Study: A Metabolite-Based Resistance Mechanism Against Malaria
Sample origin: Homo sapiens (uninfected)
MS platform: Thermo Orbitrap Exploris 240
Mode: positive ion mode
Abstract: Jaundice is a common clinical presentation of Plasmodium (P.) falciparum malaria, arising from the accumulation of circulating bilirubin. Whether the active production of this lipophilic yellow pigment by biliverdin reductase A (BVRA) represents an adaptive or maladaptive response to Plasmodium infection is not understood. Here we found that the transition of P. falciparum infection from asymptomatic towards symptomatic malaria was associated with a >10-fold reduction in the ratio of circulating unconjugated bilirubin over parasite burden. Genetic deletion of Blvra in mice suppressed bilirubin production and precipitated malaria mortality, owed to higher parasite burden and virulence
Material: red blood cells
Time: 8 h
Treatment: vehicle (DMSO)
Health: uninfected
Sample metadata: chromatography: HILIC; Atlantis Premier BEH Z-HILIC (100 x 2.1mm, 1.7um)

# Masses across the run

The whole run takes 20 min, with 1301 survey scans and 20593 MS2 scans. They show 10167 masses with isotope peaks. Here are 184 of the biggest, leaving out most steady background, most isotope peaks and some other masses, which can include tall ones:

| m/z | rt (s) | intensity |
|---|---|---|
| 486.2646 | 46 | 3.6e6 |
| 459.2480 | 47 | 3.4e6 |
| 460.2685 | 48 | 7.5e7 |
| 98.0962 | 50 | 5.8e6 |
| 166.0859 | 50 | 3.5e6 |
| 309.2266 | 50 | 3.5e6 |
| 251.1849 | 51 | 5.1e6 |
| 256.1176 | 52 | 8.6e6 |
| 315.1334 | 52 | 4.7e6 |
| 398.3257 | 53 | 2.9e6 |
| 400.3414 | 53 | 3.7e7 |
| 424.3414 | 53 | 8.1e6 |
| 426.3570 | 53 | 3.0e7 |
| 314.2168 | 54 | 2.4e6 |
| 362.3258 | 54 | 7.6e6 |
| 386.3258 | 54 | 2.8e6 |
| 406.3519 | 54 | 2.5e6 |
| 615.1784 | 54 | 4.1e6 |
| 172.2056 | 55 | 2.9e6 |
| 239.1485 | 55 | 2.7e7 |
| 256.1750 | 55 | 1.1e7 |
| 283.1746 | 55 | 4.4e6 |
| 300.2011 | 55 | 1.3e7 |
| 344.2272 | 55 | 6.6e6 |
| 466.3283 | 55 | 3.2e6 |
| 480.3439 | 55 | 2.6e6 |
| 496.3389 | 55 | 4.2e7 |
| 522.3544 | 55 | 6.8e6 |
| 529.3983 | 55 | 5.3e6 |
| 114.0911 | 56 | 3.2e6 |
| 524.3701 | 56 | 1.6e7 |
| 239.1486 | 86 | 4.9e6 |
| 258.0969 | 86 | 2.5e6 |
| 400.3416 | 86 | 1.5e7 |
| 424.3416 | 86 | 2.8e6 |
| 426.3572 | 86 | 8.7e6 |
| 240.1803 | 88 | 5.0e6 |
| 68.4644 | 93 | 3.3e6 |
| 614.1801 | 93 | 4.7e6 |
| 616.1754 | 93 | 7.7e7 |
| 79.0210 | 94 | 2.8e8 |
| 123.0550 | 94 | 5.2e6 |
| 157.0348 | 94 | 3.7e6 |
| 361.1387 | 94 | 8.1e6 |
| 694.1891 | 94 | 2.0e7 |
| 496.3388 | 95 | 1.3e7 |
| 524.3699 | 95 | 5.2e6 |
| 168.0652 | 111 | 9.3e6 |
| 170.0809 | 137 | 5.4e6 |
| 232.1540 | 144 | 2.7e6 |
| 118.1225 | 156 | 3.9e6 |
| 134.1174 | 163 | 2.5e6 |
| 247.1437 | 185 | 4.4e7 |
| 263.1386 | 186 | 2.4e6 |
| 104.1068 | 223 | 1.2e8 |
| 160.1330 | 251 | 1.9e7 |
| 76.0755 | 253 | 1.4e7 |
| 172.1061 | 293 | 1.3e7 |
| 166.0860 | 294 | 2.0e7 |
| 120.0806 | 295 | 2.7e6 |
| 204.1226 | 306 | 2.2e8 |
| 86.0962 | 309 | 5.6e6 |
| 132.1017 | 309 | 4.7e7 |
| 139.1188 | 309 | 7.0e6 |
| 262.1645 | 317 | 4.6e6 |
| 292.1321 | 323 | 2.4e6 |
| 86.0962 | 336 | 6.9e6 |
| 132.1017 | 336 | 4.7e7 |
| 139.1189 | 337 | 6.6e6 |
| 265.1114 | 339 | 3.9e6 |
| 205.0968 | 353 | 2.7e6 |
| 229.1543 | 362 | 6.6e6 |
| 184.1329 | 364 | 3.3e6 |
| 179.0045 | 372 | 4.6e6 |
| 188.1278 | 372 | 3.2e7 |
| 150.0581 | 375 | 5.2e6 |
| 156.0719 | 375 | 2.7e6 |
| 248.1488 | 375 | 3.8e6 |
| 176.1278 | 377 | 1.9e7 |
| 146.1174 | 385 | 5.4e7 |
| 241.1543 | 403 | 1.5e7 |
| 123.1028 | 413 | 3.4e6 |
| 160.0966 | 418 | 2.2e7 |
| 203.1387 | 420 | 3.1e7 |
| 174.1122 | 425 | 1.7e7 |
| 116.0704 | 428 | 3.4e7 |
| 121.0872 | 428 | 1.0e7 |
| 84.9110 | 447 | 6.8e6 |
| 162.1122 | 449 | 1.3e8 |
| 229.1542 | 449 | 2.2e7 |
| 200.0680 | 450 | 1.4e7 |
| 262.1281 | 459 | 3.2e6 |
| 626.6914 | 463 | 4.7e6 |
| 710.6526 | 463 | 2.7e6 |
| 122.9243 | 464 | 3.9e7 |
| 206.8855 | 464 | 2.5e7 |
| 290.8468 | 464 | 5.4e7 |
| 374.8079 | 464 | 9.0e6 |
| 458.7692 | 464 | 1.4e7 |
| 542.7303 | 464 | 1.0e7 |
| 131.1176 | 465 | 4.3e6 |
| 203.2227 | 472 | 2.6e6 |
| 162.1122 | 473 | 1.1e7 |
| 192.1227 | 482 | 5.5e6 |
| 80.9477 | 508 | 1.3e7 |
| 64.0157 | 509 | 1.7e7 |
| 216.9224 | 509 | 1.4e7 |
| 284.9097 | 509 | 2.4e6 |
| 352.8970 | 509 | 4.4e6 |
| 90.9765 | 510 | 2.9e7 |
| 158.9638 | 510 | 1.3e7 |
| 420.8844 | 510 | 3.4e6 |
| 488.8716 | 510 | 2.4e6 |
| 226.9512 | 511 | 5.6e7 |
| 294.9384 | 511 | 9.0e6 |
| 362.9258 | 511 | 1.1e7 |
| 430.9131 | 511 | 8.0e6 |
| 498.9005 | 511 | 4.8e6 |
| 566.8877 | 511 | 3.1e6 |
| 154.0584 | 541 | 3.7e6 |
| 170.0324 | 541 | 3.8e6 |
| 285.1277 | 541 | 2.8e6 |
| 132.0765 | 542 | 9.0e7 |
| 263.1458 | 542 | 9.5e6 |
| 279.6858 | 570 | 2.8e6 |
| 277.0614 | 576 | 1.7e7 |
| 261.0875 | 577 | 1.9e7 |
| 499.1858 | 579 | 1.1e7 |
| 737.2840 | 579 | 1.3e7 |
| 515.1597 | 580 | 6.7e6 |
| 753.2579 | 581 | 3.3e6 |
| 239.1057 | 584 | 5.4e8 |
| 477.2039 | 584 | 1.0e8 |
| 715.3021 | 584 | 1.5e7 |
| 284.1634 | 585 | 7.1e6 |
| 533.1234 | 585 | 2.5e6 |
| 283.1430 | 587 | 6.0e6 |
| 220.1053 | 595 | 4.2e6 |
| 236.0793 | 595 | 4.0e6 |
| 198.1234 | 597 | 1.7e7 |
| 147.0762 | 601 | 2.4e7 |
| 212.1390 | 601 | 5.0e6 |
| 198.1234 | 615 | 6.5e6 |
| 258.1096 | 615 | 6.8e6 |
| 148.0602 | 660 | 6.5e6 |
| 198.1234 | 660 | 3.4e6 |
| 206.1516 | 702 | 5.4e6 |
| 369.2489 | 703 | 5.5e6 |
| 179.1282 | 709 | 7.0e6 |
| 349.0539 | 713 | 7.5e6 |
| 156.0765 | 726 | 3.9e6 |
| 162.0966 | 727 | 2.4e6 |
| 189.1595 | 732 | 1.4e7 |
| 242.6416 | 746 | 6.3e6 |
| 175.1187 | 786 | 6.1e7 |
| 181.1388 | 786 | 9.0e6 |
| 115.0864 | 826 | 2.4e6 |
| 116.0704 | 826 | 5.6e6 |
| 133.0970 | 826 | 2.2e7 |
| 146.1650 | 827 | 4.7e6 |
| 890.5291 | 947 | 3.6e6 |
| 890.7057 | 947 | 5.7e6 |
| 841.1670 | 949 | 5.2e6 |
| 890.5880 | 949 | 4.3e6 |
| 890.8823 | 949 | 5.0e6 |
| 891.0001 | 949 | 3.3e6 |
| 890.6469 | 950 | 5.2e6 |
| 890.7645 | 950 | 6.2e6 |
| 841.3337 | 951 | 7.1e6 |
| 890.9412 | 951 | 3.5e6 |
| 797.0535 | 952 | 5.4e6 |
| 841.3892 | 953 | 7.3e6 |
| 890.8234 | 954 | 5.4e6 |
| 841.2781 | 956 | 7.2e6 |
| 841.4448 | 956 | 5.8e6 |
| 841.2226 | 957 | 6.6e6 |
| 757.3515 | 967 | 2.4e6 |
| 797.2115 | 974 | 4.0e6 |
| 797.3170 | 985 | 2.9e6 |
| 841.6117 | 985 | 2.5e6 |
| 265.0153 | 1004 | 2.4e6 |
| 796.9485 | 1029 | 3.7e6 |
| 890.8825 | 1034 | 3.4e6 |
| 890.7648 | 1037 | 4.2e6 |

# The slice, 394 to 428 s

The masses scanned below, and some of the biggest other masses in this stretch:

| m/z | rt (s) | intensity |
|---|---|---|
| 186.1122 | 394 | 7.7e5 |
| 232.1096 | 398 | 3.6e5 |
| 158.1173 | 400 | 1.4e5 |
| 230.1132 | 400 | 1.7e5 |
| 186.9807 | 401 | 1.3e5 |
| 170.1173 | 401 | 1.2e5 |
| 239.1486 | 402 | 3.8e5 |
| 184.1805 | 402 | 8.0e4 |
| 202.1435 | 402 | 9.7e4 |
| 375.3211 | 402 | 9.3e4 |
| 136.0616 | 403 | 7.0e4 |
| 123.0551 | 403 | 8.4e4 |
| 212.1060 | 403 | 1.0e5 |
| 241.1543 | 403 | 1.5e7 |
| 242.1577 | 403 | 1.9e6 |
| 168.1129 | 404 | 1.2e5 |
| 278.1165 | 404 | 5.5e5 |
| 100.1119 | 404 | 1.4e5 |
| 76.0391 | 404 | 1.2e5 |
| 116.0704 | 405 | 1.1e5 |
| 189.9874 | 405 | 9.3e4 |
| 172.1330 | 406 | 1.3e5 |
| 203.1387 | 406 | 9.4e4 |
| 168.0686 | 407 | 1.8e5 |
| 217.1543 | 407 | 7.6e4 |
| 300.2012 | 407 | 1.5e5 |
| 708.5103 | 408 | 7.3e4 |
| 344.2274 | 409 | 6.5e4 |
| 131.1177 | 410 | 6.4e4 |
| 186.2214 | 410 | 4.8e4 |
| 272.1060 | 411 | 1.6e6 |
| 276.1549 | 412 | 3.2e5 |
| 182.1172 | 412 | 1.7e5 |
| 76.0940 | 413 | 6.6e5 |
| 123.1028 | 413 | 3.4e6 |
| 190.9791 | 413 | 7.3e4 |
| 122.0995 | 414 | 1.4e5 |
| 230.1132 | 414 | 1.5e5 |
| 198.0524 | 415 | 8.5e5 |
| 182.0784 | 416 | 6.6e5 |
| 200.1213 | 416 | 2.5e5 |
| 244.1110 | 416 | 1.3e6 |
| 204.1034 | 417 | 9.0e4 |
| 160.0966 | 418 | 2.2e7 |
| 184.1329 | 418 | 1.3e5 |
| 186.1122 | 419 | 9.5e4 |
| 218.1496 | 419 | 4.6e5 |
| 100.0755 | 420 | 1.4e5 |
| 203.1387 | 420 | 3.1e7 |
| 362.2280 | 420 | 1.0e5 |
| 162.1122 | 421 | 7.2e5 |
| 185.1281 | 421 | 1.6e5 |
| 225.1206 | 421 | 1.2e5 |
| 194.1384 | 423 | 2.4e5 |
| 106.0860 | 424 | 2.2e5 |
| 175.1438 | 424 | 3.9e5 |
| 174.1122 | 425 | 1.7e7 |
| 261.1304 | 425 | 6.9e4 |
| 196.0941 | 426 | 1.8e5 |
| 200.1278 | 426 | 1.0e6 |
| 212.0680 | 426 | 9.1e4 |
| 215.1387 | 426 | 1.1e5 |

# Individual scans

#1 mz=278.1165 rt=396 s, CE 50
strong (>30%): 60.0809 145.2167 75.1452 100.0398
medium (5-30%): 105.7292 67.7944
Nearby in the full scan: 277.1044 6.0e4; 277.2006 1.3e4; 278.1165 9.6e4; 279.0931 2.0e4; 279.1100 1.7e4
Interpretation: Tentative composition C10H20N3O4S+. A better scan would help confirm this.
Peaks:
- m/z 60.0809 C3H10N+
- m/z 100.0398 C4H6NO2+

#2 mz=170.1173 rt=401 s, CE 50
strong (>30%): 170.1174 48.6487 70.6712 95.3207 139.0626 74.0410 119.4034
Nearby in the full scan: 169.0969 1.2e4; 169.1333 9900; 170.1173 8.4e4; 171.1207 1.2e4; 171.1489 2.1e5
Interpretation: Tentative composition C9H16NO2+. A better scan would help confirm this. Much of the strong signal is not assigned to this ion.

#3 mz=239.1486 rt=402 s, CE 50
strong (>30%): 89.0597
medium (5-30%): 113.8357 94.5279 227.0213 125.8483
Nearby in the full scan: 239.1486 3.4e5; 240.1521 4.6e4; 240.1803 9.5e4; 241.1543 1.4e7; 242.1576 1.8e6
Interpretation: Tentatively pentaethylene glycol, OCCOCCOCCOCCOCCO (C10H22O6, [M+H]+).
Peaks:
- m/z 89.0597 C4H9O2+
Possible structures for C10H22O6 [M+H]+ (probability):
- 52% pentaethylene glycol, OCCOCCOCCOCCOCCO
- 48% other

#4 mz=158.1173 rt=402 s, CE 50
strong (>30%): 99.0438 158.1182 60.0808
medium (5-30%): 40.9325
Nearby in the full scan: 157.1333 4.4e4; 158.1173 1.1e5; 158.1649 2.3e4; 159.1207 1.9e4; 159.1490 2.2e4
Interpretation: C8H16NO2+; most likely C8H15NO2 as [M+H]+. No structure assigned.
Peaks:
- m/z 60.0808 C3H10N+ loss of C5H6O2
- m/z 99.0438 C5H7O2+ loss of C3H9N
- m/z 158.1182 C8H16NO2+ precursor

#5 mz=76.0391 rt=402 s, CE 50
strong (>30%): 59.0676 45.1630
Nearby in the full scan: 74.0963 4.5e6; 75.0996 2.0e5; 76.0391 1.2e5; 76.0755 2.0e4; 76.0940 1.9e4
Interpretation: Tentative composition C2H6NO2+. A better scan would help confirm this.

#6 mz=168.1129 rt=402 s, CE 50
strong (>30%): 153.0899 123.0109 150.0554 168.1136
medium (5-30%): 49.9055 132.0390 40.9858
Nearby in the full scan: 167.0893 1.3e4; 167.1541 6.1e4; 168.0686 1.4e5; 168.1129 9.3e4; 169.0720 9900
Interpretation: Tentative composition C8H14N3O+. A better scan would help confirm this. The spectrum may be mixed.

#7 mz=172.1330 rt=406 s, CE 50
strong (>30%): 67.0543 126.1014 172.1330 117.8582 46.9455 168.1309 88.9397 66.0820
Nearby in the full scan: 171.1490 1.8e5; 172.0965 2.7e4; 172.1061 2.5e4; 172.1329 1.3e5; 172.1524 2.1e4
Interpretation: Tentative composition C9H18NO2+. Much of the strong signal is not assigned to this ion.

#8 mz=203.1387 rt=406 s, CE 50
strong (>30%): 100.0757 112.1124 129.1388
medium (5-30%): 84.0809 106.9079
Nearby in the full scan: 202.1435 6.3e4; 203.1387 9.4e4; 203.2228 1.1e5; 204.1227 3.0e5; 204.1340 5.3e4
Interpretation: Tentatively N-Acetylisoputreanine, CC(=O)NCCCNCCCC(=O)O (C9H18N2O3, [M+H]+). Likely class: Carboxylic acids and derivatives. The spectrum may be mixed.
Peaks:
- m/z 84.0809 C5H10N+
- m/z 100.0757 C5H10NO+
- m/z 112.1124 C7H14N+ loss of C2H5NO3
- m/z 129.1388 C7H17N2+ loss of C2H2O3
Possible structures for C9H18N2O3 [M+H]+ (probability):
- 57% N-Acetylisoputreanine, CC(=O)NCCCNCCCC(=O)O
- 43% other

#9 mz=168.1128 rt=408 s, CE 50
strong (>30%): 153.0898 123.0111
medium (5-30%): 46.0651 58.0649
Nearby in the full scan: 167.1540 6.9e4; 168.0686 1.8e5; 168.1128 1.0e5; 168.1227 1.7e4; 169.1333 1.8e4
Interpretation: C8H14N3O+; most likely C8H13N3O as [M+H]+. No structure assigned. The spectrum may be mixed.
Peaks:
- m/z 46.0651 C2H8N+
- m/z 58.0649 C3H8N+
- m/z 153.0898 C7H11N3O+•

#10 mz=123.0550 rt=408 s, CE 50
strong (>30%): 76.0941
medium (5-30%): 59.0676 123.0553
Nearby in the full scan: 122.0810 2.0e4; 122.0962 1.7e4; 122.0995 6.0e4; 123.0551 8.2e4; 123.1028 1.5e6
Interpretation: Tentative composition C6H7N2O+. Much of the strong signal is not assigned to this ion. The spectrum may be mixed.

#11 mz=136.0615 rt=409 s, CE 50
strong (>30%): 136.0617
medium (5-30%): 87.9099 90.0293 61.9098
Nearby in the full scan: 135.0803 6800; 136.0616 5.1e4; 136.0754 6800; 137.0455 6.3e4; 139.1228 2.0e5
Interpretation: Tentative composition C5H6N5+.

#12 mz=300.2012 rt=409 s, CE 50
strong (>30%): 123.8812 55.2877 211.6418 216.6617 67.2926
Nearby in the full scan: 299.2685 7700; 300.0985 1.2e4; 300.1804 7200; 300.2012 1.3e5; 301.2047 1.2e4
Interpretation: Tentative composition C12H30NO7+. Another ion of the same compound would help confirm this. Much of the strong signal is not assigned to this ion.

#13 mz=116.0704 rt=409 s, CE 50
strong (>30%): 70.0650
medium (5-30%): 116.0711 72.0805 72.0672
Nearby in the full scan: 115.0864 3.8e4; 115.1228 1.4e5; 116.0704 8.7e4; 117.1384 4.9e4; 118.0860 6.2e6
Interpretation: C5H10NO2+; most likely C5H9NO2 as [M+H]+. No structure assigned. Likely class: Carboxylic acids and derivatives.
Peaks:
- m/z 70.0650 C4H8N+ loss of CH2O2
- m/z 72.0805 C4H10N+ loss of CO2
- m/z 116.0711 C5H10NO2+ precursor
Possible structures for C5H9NO2 [M+H]+ (probability):
- 37% Proline, O=C(O)C1CCCN1
- 3% 3-amino-4,4-dimethyloxetan-2-one, CC1(C)OC(=O)C1N
- 60% other

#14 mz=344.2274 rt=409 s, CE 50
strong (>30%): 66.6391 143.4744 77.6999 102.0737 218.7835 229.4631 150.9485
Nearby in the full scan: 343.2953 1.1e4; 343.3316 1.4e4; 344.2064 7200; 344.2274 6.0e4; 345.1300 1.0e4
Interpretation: Tentative composition C14H34NO8+. A better scan would help confirm this. Much of the strong signal is not assigned to this ion.

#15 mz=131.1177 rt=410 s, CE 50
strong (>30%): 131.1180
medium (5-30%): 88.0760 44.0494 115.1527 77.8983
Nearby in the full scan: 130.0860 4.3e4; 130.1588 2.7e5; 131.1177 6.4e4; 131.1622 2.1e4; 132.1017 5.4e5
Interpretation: C6H15N2O+; most likely C6H14N2O as [M+H]+. No structure assigned.
Peaks:
- m/z 44.0494 C2H6N+ loss of C4H9NO
- m/z 88.0760 C4H10NO+ loss of C2H5N
- m/z 131.1180 C6H15N2O+ precursor

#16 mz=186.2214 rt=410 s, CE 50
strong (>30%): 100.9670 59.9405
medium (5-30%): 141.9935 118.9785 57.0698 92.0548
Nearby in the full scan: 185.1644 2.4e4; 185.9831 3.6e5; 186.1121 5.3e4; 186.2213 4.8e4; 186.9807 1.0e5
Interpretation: Tentative composition C12H28N+. Much of the strong signal is not assigned to this ion. The spectrum may be mixed.

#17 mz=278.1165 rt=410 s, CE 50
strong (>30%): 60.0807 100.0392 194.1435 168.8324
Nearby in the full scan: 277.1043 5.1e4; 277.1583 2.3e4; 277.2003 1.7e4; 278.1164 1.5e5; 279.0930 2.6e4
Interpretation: Tentative composition C10H20N3O4S+. A better scan would help confirm this.
Peaks:
- m/z 60.0807 C3H10N+
- m/z 100.0392 C4H6NO2+

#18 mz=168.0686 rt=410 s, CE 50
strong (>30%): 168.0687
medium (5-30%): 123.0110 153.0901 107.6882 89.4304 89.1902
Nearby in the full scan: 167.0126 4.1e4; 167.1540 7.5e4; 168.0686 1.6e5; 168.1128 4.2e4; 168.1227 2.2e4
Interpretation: Tentative composition C5H14NO3S+. A better scan would help confirm this.

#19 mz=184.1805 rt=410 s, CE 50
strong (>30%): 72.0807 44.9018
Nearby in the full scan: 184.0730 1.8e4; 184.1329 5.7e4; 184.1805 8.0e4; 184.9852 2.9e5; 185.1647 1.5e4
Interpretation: C10H22N3+; most likely C10H21N3 as [M+H]+. No structure assigned. A better scan would help confirm this. The spectrum may be mixed.
Peaks:
- m/z 72.0807 C4H10N+

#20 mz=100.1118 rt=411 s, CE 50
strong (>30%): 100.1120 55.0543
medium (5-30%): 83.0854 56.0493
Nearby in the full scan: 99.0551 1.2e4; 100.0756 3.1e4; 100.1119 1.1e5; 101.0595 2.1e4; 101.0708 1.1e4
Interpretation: C6H14N+; most likely C6H13N as [M+H]+. No structure assigned.
Peaks:
- m/z 55.0543 C4H7+ loss of C2H7N
- m/z 56.0493 C3H6N+ loss of C3H8
- m/z 83.0854 C6H11+ loss of NH3
- m/z 100.1120 C6H14N+ precursor

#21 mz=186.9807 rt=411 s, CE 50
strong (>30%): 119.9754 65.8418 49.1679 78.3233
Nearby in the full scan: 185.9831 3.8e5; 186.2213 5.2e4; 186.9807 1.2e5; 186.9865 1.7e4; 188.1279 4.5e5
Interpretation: Likely inorganic or metal-containing ion. A better scan would help confirm this.

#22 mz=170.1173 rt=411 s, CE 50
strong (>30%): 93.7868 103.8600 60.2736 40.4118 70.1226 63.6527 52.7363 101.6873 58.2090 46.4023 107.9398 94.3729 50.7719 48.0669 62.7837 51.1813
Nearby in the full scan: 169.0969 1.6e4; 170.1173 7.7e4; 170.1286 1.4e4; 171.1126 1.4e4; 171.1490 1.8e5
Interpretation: Ion formula C9H16NO2+; adduct and structure open. Much of the strong signal is not assigned to this ion.

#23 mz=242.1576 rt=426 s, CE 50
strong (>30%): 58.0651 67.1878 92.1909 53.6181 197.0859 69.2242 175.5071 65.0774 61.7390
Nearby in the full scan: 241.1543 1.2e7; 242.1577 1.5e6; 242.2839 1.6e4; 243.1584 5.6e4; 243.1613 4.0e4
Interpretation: Ion formula C12H21N2O3+; adduct and structure open. What was isolated is the M+1 isotope of that ion.

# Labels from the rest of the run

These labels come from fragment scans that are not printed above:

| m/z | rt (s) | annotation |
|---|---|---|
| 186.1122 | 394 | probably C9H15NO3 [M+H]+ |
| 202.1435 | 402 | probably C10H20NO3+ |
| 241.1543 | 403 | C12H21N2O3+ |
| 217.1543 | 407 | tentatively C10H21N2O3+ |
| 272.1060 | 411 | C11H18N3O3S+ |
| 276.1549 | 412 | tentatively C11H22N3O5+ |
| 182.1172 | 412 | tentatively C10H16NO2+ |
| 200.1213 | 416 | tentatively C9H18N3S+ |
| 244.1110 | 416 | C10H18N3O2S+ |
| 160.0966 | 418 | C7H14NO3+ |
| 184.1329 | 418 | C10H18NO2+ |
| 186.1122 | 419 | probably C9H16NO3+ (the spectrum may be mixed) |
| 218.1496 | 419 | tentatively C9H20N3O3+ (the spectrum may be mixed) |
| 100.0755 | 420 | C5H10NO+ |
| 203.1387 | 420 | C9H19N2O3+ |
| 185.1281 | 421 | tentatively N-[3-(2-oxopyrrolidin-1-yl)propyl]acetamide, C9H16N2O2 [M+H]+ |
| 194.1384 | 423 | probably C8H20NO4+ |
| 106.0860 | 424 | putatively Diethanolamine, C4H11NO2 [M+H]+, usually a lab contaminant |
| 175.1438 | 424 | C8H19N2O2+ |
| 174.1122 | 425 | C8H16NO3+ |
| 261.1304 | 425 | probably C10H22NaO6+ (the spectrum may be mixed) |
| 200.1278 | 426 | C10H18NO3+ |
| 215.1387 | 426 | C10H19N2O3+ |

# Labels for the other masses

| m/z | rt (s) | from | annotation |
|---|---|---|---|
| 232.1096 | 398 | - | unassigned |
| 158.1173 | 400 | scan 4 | probably C8H15NO2 [M+H]+ |
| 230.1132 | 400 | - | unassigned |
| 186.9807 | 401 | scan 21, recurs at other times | probably an inorganic or metal-containing ion (perhaps background, or a peak's tail) |
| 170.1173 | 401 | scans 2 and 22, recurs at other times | tentatively C9H16NO2+ (the spectrum may be mixed) (perhaps background, or a peak's tail) |
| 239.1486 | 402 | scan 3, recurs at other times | tentatively pentaethylene glycol, C10H22O6 [M+H]+, usually a lab contaminant (perhaps background, or a peak's tail) |
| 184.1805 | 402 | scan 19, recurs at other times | probably C10H21N3 [M+H]+ (the spectrum may be mixed) (perhaps background, or a peak's tail) |
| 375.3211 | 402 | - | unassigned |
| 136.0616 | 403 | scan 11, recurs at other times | tentatively C5H6N5+ (perhaps background, or a peak's tail) |
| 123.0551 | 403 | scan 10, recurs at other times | tentatively C6H7N2O+ (the spectrum may be mixed) (perhaps background, or a peak's tail) |
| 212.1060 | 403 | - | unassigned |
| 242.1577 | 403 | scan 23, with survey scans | probably an isotope peak of 241.1543 |
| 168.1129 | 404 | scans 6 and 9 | probably C8H13N3O [M+H]+ (the spectrum may be mixed) |
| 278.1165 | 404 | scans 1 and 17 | tentatively C10H20N3O4S+ |
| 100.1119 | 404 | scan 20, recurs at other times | probably C6H13N [M+H]+ (perhaps background, or a peak's tail) |
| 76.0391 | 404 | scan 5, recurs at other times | tentatively C2H6NO2+ (perhaps background, or a peak's tail) |
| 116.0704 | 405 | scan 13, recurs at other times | probably C5H9NO2 [M+H]+ (perhaps background, or a peak's tail) |
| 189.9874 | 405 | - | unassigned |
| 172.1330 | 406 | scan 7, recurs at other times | tentatively C9H18NO2+ (the spectrum may be mixed) (perhaps background, or a peak's tail) |
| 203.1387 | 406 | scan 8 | tentatively N-Acetylisoputreanine, C9H18N2O3 [M+H]+ (the spectrum may be mixed) |
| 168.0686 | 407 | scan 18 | tentatively C5H14NO3S+ |
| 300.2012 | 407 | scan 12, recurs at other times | tentatively C12H30NO7+ (the spectrum may be mixed) (perhaps background, or a peak's tail) |
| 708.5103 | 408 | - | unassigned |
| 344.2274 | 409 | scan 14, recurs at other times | tentatively C14H34NO8+ (the spectrum may be mixed) (perhaps background, or a peak's tail) |
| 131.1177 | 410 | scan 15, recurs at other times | probably C6H14N2O [M+H]+ (perhaps background, or a peak's tail) |
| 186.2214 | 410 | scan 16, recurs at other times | tentatively C12H28N+ (the spectrum may be mixed) (perhaps background, or a peak's tail) |
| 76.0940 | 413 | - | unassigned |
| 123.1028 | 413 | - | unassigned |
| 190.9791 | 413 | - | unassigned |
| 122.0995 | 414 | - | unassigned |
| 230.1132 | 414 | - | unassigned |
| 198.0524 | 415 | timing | probably [M+K]+ of the molecule that gives 160.0966 (C7H13NO3) |
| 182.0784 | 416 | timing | probably [M+Na]+ of the molecule that gives 160.0966 (C7H13NO3) |
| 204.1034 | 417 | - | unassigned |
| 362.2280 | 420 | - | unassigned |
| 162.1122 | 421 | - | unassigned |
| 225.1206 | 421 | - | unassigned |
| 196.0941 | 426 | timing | probably [M+Na]+ of the molecule that gives 174.1122 (C8H15NO3) |
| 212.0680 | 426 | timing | probably [M+K]+ of the molecule that gives 174.1122 (C8H15NO3) |

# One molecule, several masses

- At 418 s, 3 masses probably come from one molecule, C7H13NO3: 160.0966 [M+H]+, 182.0784 [M+Na]+ and 198.0524 [M+K]+.
- At 425 s, 3 masses probably come from one molecule, C8H15NO3: 174.1122 [M+H]+, 196.0941 [M+Na]+ and 212.0680 [M+K]+.